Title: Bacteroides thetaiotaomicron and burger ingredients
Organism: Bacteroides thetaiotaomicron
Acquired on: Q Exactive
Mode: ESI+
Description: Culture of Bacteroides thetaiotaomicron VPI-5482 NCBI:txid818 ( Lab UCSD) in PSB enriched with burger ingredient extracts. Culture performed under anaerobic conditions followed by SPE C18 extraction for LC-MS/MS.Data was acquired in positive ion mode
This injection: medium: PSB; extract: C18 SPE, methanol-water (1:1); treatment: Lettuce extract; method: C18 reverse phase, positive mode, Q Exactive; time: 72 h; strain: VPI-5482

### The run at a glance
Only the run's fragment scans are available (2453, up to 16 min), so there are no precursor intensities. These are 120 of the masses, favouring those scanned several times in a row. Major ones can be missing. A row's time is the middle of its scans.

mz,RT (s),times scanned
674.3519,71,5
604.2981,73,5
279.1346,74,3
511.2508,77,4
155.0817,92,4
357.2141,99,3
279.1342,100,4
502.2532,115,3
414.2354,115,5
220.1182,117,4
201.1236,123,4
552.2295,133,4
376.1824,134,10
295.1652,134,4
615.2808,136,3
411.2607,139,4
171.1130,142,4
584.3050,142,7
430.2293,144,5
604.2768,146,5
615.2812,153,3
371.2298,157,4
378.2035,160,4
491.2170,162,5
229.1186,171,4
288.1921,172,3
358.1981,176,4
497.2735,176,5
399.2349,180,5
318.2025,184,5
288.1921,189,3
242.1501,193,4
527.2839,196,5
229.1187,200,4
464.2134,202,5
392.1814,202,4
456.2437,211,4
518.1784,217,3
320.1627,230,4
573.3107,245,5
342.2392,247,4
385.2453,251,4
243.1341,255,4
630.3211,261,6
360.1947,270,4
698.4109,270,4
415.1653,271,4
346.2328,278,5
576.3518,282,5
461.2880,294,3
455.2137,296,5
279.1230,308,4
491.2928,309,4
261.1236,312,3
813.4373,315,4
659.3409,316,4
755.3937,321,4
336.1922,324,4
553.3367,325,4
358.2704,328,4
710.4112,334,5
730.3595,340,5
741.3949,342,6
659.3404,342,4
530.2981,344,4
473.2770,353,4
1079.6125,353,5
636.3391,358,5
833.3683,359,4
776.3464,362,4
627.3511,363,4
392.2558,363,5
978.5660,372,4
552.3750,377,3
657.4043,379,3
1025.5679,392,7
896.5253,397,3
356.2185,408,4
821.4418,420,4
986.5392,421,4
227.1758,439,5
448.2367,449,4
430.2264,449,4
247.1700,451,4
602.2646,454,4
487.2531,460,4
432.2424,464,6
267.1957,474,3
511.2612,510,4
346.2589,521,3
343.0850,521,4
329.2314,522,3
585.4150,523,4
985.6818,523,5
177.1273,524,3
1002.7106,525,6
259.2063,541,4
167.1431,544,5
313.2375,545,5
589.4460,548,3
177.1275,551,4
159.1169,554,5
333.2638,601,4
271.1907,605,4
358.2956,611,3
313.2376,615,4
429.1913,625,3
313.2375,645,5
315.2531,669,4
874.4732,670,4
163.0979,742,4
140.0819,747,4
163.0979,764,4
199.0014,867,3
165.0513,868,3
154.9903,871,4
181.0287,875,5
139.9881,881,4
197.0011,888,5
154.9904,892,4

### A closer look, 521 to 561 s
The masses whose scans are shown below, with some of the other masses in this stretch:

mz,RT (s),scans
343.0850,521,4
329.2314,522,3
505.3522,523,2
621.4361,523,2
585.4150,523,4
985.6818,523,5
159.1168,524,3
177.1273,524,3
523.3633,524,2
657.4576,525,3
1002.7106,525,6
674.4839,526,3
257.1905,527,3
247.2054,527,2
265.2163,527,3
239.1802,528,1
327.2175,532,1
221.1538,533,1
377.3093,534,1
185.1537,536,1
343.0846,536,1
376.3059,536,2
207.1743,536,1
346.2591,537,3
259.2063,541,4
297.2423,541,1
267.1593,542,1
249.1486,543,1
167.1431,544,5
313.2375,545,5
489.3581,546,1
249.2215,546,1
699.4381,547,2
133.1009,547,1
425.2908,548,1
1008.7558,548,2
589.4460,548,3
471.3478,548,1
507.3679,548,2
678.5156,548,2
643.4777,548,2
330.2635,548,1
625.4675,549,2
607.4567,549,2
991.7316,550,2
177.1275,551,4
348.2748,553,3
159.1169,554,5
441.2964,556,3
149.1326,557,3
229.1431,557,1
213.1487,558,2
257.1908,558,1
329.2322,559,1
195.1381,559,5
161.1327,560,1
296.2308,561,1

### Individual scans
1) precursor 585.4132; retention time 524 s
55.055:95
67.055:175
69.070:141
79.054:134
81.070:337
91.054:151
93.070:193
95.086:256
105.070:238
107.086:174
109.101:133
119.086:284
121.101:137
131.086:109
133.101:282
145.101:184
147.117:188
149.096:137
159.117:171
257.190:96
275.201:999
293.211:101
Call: Ion formula C36H57O6+; adduct and structure open.
Peak formulas, by exact mass: 293.211 = C18H29O3+; 275.201 = C18H27O2+; 257.190 = C18H25O+; 159.117 = C12H15+; 149.096 = C10H13O+; 147.117 = C11H15+; 145.101 = C11H13+; 133.101 = C10H13+; 131.086 = C10H11+; 121.101 = C9H13+; 119.086 = C9H11+; 109.101 = C8H13+; 107.086 = C8H11+; 105.070 = C8H9+; 95.086 = C7H11+; 93.070 = C7H9+; 91.054 = C7H7+; 81.070 = C6H9+; 79.054 = C6H7+; 69.070 = C5H9+; 67.055 = C5H7+; 55.055 = C4H7+

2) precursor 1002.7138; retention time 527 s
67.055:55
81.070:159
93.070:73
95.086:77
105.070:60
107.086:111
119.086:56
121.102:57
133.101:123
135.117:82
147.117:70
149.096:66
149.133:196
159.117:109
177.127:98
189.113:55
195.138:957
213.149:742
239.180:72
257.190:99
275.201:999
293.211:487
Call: Small ions: 159.117 C12H15+, 149.133 C11H17+, 149.096 C10H13O+, 147.117 C11H15+, 135.117 C10H15+, 133.101 C10H13+, 121.102 C9H13+, 119.086 C9H11+, 107.086 C8H11+, 105.070 C8H9+, 95.086 C7H11+, 93.070 C7H9+, 81.070 C6H9+, 67.055 C5H7+. No confident formula. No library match.

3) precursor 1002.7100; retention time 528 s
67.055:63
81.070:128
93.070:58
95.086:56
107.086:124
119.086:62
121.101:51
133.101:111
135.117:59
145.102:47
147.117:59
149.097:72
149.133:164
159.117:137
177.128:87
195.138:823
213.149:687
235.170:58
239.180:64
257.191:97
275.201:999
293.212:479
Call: Small ions: 159.117 C12H15+, 149.133 C11H17+, 149.097 C10H13O+, 147.117 C11H15+, 135.117 C10H15+, 133.101 C10H13+, 121.101 C9H13+, 119.086 C9H11+, 107.086 C8H11+, 95.086 C7H11+, 93.070 C7H9+, 81.070 C6H9+, 67.055 C5H7+. No confident formula. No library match.

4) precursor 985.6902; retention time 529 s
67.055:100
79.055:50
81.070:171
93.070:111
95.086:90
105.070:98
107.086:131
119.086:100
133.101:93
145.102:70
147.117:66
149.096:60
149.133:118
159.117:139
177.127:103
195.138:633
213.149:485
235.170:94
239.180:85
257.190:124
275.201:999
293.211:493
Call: Small ions: 159.117 C12H15+, 149.133 C11H17+, 149.096 C10H13O+, 147.117 C11H15+, 133.101 C10H13+, 119.086 C9H11+, 107.086 C8H11+, 105.070 C8H9+, 95.086 C7H11+, 93.070 C7H9+, 81.070 C6H9+, 79.055 C6H7+, 67.055 C5H7+. No confident formula. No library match.

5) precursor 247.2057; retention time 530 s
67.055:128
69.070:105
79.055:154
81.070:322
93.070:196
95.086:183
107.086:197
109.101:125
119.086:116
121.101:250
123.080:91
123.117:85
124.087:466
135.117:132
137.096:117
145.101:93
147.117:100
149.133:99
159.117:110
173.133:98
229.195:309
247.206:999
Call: Mass differences fit H2O to 229.195. Small ions: 173.133 C13H17+, 159.117 C12H15+, 149.133 C11H17+, 147.117 C11H15+, 145.101 C11H13+, 137.096 C9H13O+, 135.117 C10H15+, 123.117 C9H15+, 123.080 C8H11O+, 121.101 C9H13+, 119.086 C9H11+, 109.101 C8H13+, 107.086 C8H11+, 95.086 C7H11+, 93.070 C7H9+, 81.070 C6H9+, 79.055 C6H7+, 69.070 C5H9+, 67.055 C5H7+. No confident formula. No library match.

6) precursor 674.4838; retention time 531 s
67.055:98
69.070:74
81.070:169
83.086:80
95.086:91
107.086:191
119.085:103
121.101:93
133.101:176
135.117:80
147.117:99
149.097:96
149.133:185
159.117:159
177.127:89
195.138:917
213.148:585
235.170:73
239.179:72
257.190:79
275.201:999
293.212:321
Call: C36H68NO10+; most likely C36H64O10 as [M+NH4]+. No structure assigned.
Peak formulas, by exact mass: 293.212 = C18H29O3+; 275.201 = C18H27O2+; 257.190 = C18H25O+; 239.179 = C18H23+; 235.170 = C15H23O2+; 213.148 = C12H21O3+; 195.138 = C12H19O2+; 177.127 = C12H17O+; 159.117 = C12H15+; 149.133 = C11H17+; 149.097 = C10H13O+; 147.117 = C11H15+; 135.117 = C10H15+; 133.101 = C10H13+; 121.101 = C9H13+; 119.085 = C9H11+; 107.086 = C8H11+; 95.086 = C7H11+; 83.086 = C6H11+; 81.070 = C6H9+; 69.070 = C5H9+; 67.055 = C5H7+

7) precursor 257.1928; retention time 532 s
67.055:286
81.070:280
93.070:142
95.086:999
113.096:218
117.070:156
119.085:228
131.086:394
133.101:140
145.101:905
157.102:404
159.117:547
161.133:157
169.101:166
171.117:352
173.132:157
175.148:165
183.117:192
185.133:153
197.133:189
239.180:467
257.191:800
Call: Tentative composition C18H25O+.
Peak formulas, by exact mass: 257.191 = precursor; 239.180 = C18H23+; 197.133 = C15H17+; 185.133 = C14H17+; 183.117 = C14H15+; 175.148 = C13H19+; 173.132 = C13H17+; 171.117 = C13H15+; 169.101 = C13H13+; 161.133 = C12H17+; 159.117 = C12H15+; 157.102 = C12H13+; 145.101 = C11H13+; 133.101 = C10H13+; 131.086 = C10H11+; 119.085 = C9H11+; 117.070 = C9H9+; 113.096 = C7H13O+; 95.086 = C7H11+; 93.070 = C7H9+; 81.070 = C6H9+; 67.055 = C5H7+

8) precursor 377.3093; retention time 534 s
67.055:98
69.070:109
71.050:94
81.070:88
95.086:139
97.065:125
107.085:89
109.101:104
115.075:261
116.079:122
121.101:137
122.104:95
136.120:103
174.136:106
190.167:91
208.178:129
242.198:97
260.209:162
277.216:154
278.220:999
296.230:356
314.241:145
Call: Ion formula C20H42NO5+; adduct and structure open. What was isolated is the M+1 isotope of that ion.

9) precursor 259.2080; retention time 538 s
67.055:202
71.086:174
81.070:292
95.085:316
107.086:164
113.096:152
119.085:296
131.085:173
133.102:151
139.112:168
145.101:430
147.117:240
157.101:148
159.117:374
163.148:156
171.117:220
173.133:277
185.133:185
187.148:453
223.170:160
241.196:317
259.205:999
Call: Small ions: 133.102 C10H13+, 113.096 C7H13O+, 71.086 C5H11+, 67.055 C5H7+. No confident formula. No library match.

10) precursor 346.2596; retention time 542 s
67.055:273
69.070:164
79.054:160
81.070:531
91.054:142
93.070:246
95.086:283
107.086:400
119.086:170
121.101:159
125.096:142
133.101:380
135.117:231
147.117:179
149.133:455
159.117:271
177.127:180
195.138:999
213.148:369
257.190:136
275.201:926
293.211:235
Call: C18H36NO5+; most likely C18H32O5 as [M+NH4]+. No structure assigned. Likely class: Fatty Acyls.
Peak formulas, by exact mass: 293.211 = C18H29O3+; 275.201 = C18H27O2+; 257.190 = C18H25O+; 213.148 = C12H21O3+; 177.127 = C12H17O+; 159.117 = C12H15+; 149.133 = C11H17+; 147.117 = C11H15+; 135.117 = C10H15+; 133.101 = C10H13+; 125.096 = C8H13O+; 121.101 = C9H13+; 119.086 = C9H11+; 107.086 = C8H11+; 95.086 = C7H11+; 93.070 = C7H9+; 91.054 = C7H7+; 81.070 = C6H9+; 79.054 = C6H7+; 69.070 = C5H9+; 67.055 = C5H7+

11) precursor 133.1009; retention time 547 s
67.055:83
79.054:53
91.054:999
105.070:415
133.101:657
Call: Ion formula C10H13+; adduct and structure open.
Peak formulas, by exact mass: 133.101 = precursor; 105.070 = C8H9+; 91.054 = C7H7+; 79.054 = C6H7+; 67.055 = C5H7+

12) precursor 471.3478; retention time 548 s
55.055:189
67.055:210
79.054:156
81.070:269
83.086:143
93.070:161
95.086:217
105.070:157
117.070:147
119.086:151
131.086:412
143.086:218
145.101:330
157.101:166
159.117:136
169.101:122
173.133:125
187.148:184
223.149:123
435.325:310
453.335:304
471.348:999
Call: Ion formula C30H47O4+; adduct and structure open.
Peak formulas, by exact mass: 471.348 = precursor; 435.325 = C30H43O2+; 223.149 = C17H19+; 187.148 = C14H19+; 173.133 = C13H17+; 169.101 = C13H13+; 159.117 = C12H15+; 157.101 = C12H13+; 145.101 = C11H13+; 143.086 = C11H11+; 131.086 = C10H11+; 119.086 = C9H11+; 117.070 = C9H9+; 105.070 = C8H9+; 95.086 = C7H11+; 93.070 = C7H9+; 83.086 = C6H11+; 81.070 = C6H9+; 79.054 = C6H7+; 67.055 = C5H7+; 55.055 = C4H7+

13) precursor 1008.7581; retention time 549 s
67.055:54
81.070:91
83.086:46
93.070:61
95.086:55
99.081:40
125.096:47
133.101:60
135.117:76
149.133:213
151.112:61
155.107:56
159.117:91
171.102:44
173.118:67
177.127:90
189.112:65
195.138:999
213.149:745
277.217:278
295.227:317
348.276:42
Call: Small ions: 173.118 C9H17O3+, 159.117 C12H15+, 155.107 C9H15O2+, 151.112 C10H15O+, 149.133 C11H17+, 135.117 C10H15+, 133.101 C10H13+, 95.086 C7H11+, 93.070 C7H9+, 81.070 C6H9+, 67.055 C5H7+. No confident formula. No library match.

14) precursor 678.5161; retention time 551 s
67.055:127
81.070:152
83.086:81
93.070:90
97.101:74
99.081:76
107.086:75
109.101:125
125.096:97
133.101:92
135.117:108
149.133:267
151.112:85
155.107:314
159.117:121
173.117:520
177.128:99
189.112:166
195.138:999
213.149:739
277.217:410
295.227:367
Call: C36H72NO10+; most likely C36H68O10 as [M+NH4]+. No structure assigned.
Peak formulas, by exact mass: 295.227 = C18H31O3+; 277.217 = C18H29O2+; 213.149 = C12H21O3+; 195.138 = C12H19O2+; 189.112 = C9H17O4+; 177.128 = C12H17O+; 173.117 = C9H17O3+; 159.117 = C12H15+; 155.107 = C9H15O2+; 151.112 = C10H15O+; 149.133 = C11H17+; 135.117 = C10H15+; 133.101 = C10H13+; 125.096 = C8H13O+; 109.101 = C8H13+; 107.086 = C8H11+; 99.081 = C6H11O+; 97.101 = C7H13+; 93.070 = C7H9+; 83.086 = C6H11+; 81.070 = C6H9+; 67.055 = C5H7+

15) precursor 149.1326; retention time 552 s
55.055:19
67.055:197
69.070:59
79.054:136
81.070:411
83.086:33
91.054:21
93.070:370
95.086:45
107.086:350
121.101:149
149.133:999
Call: Ion formula C11H17+; adduct and structure open.
Peak formulas, by exact mass: 149.133 = precursor; 121.101 = C9H13+; 107.086 = C8H11+; 95.086 = C7H11+; 93.070 = C7H9+; 91.054 = C7H7+; 83.086 = C6H11+; 81.070 = C6H9+; 79.054 = C6H7+; 69.070 = C5H9+; 67.055 = C5H7+; 55.055 = C4H7+

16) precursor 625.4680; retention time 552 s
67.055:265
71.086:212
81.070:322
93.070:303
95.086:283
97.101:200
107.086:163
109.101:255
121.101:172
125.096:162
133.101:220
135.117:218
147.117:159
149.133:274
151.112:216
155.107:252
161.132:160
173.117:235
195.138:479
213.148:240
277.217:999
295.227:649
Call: Comes out with scan 14, and the two masses fit one molecule, C36H68O10, as [M+NH4]+ there and [M+H-2H2O]+ here. So this ion is probably C36H65O8+.
Peak formulas, by exact mass: 295.227 = C18H31O3+; 277.217 = C18H29O2+; 213.148 = C12H21O3+; 195.138 = C12H19O2+; 173.117 = C9H17O3+; 161.132 = C12H17+; 155.107 = C9H15O2+; 151.112 = C10H15O+; 149.133 = C11H17+; 147.117 = C11H15+; 135.117 = C10H15+; 133.101 = C10H13+; 125.096 = C8H13O+; 121.101 = C9H13+; 109.101 = C8H13+; 107.086 = C8H11+; 97.101 = C7H13+; 95.086 = C7H11+; 93.070 = C7H9+; 81.070 = C6H9+; 71.086 = C5H11+; 67.055 = C5H7+

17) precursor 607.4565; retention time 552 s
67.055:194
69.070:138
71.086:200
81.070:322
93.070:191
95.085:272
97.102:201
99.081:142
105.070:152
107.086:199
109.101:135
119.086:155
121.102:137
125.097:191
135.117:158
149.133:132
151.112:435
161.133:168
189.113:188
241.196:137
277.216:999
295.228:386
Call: Ion formula C36H63O7+; adduct and structure open. Another ion of the same compound would help confirm this.
Peak formulas, by exact mass: 295.228 = C18H31O3+; 277.216 = C18H29O2+; 241.196 = C18H25+; 189.113 = C9H17O4+; 161.133 = C12H17+; 151.112 = C10H15O+; 149.133 = C11H17+; 135.117 = C10H15+; 125.097 = C8H13O+; 121.102 = C9H13+; 119.086 = C9H11+; 109.101 = C8H13+; 107.086 = C8H11+; 105.070 = C8H9+; 99.081 = C6H11O+; 97.102 = C7H13+; 95.085 = C7H11+; 93.070 = C7H9+; 81.070 = C6H9+; 71.086 = C5H11+; 69.070 = C5H9+; 67.055 = C5H7+

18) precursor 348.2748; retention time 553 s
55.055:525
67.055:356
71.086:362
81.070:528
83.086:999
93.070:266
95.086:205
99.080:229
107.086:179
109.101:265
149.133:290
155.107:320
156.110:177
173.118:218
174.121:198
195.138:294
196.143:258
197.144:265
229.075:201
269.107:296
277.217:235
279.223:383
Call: Ion formula C18H38NO5+; adduct and structure open.
Peak formulas, by exact mass: 277.217 = C18H29O2+; 173.118 = C9H17O3+; 155.107 = C9H15O2+; 149.133 = C11H17+; 109.101 = C8H13+; 107.086 = C8H11+; 99.080 = C6H11O+; 95.086 = C7H11+; 93.070 = C7H9+; 83.086 = C6H11+; 81.070 = C6H9+; 71.086 = C5H11+; 67.055 = C5H7+; 55.055 = C4H7+

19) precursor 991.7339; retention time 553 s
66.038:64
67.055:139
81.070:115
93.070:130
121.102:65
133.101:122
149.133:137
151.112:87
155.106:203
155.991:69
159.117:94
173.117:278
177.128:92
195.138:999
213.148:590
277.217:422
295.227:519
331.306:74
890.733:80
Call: Small ions: 173.117 C9H17O3+, 159.117 C12H15+, 155.106 C9H15O2+, 151.112 C10H15O+, 149.133 C11H17+, 133.101 C10H13+, 121.102 C9H13+, 93.070 C7H9+, 81.070 C6H9+, 67.055 C5H7+. No confident formula. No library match.

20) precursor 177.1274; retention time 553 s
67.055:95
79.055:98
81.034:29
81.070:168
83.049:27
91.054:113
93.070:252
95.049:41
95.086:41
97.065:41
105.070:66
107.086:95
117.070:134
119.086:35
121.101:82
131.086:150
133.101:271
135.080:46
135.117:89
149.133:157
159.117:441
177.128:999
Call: Ion formula C12H17O+; adduct and structure open.
Peak formulas, by exact mass: 177.128 = precursor; 159.117 = C12H15+; 149.133 = C11H17+; 135.117 = C10H15+; 135.080 = C9H11O+; 133.101 = C10H13+; 131.086 = C10H11+; 121.101 = C9H13+; 119.086 = C9H11+; 117.070 = C9H9+; 107.086 = C8H11+; 105.070 = C8H9+; 97.065 = C6H9O+; 95.086 = C7H11+; 95.049 = C6H7O+; 93.070 = C7H9+; 91.054 = C7H7+; 83.049 = C5H7O+; 81.070 = C6H9+; 81.034 = C5H5O+; 79.055 = C6H7+; 67.055 = C5H7+

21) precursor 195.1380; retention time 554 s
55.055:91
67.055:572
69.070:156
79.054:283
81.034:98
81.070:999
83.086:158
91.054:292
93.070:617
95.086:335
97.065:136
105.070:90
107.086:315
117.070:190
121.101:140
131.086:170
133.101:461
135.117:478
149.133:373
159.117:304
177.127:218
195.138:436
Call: Ion formula C12H19O2+; adduct and structure open.
Peak formulas, by exact mass: 195.138 = precursor; 177.127 = C12H17O+; 159.117 = C12H15+; 149.133 = C11H17+; 135.117 = C10H15+; 133.101 = C10H13+; 131.086 = C10H11+; 121.101 = C9H13+; 117.070 = C9H9+; 107.086 = C8H11+; 105.070 = C8H9+; 97.065 = C6H9O+; 95.086 = C7H11+; 93.070 = C7H9+; 91.054 = C7H7+; 83.086 = C6H11+; 81.070 = C6H9+; 81.034 = C5H5O+; 79.054 = C6H7+; 69.070 = C5H9+; 67.055 = C5H7+; 55.055 = C4H7+

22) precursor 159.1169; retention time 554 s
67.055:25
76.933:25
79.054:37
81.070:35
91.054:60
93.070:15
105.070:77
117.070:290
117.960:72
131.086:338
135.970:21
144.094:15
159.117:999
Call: Ion formula C12H15+; adduct and structure open.
Peak formulas, by exact mass: 159.117 = precursor; 131.086 = C10H11+; 117.070 = C9H9+; 105.070 = C8H9+; 93.070 = C7H9+; 91.054 = C7H7+; 81.070 = C6H9+; 79.054 = C6H7+; 67.055 = C5H7+

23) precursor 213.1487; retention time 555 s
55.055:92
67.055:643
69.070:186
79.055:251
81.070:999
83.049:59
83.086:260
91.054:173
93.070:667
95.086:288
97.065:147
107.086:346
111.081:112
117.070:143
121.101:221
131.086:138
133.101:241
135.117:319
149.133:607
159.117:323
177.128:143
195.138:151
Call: Ion formula C12H21O3+; adduct and structure open.
Peak formulas, by exact mass: 195.138 = C12H19O2+; 177.128 = C12H17O+; 159.117 = C12H15+; 149.133 = C11H17+; 135.117 = C10H15+; 133.101 = C10H13+; 131.086 = C10H11+; 121.101 = C9H13+; 117.070 = C9H9+; 111.081 = C7H11O+; 107.086 = C8H11+; 97.065 = C6H9O+; 95.086 = C7H11+; 93.070 = C7H9+; 91.054 = C7H7+; 83.086 = C6H11+; 83.049 = C5H7O+; 81.070 = C6H9+; 79.055 = C6H7+; 69.070 = C5H9+; 67.055 = C5H7+; 55.055 = C4H7+

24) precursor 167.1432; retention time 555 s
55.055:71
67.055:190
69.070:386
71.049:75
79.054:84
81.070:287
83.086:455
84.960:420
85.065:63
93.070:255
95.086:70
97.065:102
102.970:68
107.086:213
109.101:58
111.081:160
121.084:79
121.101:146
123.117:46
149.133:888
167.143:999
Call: Ion formula C11H19O+; adduct and structure open.
Peak formulas, by exact mass: 167.143 = precursor; 149.133 = C11H17+; 123.117 = C9H15+; 121.101 = C9H13+; 111.081 = C7H11O+; 109.101 = C8H13+; 107.086 = C8H11+; 97.065 = C6H9O+; 95.086 = C7H11+; 93.070 = C7H9+; 85.065 = C5H9O+; 83.086 = C6H11+; 81.070 = C6H9+; 79.054 = C6H7+; 71.049 = C4H7O+; 69.070 = C5H9+; 67.055 = C5H7+; 55.055 = C4H7+

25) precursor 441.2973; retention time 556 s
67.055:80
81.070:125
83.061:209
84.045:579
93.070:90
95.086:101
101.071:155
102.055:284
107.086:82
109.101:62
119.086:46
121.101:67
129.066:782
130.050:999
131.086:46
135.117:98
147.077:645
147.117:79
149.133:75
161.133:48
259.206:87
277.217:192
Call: C23H41N2O6+; most likely C23H40N2O6 as [M+H]+. No structure assigned. Likely class: Carboxylic acids and derivatives.
Peak formulas, by exact mass: 277.217 = C18H29O2+; 259.206 = C18H27O+; 161.133 = C12H17+; 149.133 = C11H17+; 147.117 = C11H15+; 147.077 = C5H11N2O3+; 135.117 = C10H15+; 131.086 = C10H11+; 130.050 = C5H8NO3+; 129.066 = C5H9N2O2+; 121.101 = C9H13+; 119.086 = C9H11+; 109.101 = C8H13+; 107.086 = C8H11+; 102.055 = C4H8NO2+; 101.071 = C4H9N2O+; 95.086 = C7H11+; 93.070 = C7H9+; 84.045 = C4H6NO+; 83.061 = C4H7N2+; 81.070 = C6H9+; 67.055 = C5H7+

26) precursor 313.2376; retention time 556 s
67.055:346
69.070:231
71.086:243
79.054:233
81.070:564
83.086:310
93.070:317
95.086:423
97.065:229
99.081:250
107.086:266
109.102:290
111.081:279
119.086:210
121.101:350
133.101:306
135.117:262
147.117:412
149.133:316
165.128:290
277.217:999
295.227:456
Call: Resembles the [M+H-H2O]+ spectrum of FA 18:2;O3 (m/z 311.2217); the precursor differs by +H2. Ion formula C18H33O4+. Suggests two more hydrogens (a reduced form). The scaffold is a hypothesis.
Peak formulas, by exact mass: 295.227 = C18H31O3+; 277.217 = C18H29O2+; 165.128 = C11H17O+; 149.133 = C11H17+; 147.117 = C11H15+; 135.117 = C10H15+; 133.101 = C10H13+; 121.101 = C9H13+; 119.086 = C9H11+; 111.081 = C7H11O+; 109.102 = C8H13+; 107.086 = C8H11+; 99.081 = C6H11O+; 97.065 = C6H9O+; 95.086 = C7H11+; 93.070 = C7H9+; 83.086 = C6H11+; 81.070 = C6H9+; 79.054 = C6H7+; 71.086 = C5H11+; 69.070 = C5H9+; 67.055 = C5H7+

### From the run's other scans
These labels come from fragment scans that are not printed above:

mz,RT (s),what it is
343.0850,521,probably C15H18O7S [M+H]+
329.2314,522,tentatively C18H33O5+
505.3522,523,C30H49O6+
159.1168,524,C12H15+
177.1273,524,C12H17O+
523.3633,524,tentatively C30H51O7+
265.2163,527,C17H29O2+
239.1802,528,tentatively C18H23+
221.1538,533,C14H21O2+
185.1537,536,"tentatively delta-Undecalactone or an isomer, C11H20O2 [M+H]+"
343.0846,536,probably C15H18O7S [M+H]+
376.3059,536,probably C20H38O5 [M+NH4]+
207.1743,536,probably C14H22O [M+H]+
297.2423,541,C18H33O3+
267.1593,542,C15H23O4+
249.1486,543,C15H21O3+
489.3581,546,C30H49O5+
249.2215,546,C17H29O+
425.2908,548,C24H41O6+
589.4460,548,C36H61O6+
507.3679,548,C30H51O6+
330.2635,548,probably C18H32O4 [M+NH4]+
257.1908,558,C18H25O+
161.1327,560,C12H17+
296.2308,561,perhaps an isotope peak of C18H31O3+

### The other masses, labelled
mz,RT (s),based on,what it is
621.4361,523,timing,probably [M+H-2H2O]+ of the molecule that gives 674.4839 (C36H64O10)
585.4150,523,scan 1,C36H57O6+
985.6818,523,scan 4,unknown
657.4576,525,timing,probably [M+H]+ of the molecule that gives 674.4839 (C36H64O10)
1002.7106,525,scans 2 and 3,unknown
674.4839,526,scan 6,probably C36H64O10 [M+NH4]+
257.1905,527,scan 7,tentatively C18H25O+
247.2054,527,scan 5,unknown
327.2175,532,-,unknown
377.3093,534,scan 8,perhaps an isotope peak of C20H42NO5+
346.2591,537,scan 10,probably C18H32O5 [M+NH4]+
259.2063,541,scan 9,unknown
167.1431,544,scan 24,C11H19O+
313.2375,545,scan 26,C18H33O4+
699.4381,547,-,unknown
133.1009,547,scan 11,C10H13+
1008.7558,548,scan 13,unknown
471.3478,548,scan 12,C30H47O4+
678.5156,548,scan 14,probably C36H68O10 [M+NH4]+
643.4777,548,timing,probably [M+H-H2O]+ of the molecule that gives 678.5156 (C36H68O10)
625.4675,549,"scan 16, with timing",probably [M+H-2H2O]+ of the molecule that gives 678.5156 (C36H68O10)
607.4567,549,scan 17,probably C36H63O7+
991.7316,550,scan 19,unknown
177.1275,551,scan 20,C12H17O+
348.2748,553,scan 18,C18H38NO5+
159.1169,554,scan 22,C12H15+
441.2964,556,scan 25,probably C23H40N2O6 [M+H]+
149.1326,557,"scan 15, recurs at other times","C11H17+ (perhaps background, or a peak's tail)"
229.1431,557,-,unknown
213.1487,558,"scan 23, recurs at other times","C12H21O3+ (perhaps background, or a peak's tail)"
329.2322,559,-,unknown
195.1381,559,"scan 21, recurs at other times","C12H19O2+ (perhaps background, or a peak's tail)"

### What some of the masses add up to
- At 526 s, 3 masses probably come from one molecule, C36H64O10: 674.4839 [M+NH4]+, 657.4576 [M+H]+ and 621.4361 [M+H-2H2O]+.
- At 548 s, 3 masses probably come from one molecule, C36H68O10: 678.5156 [M+NH4]+, 643.4777 [M+H-H2O]+ and 625.4675 [M+H-2H2O]+.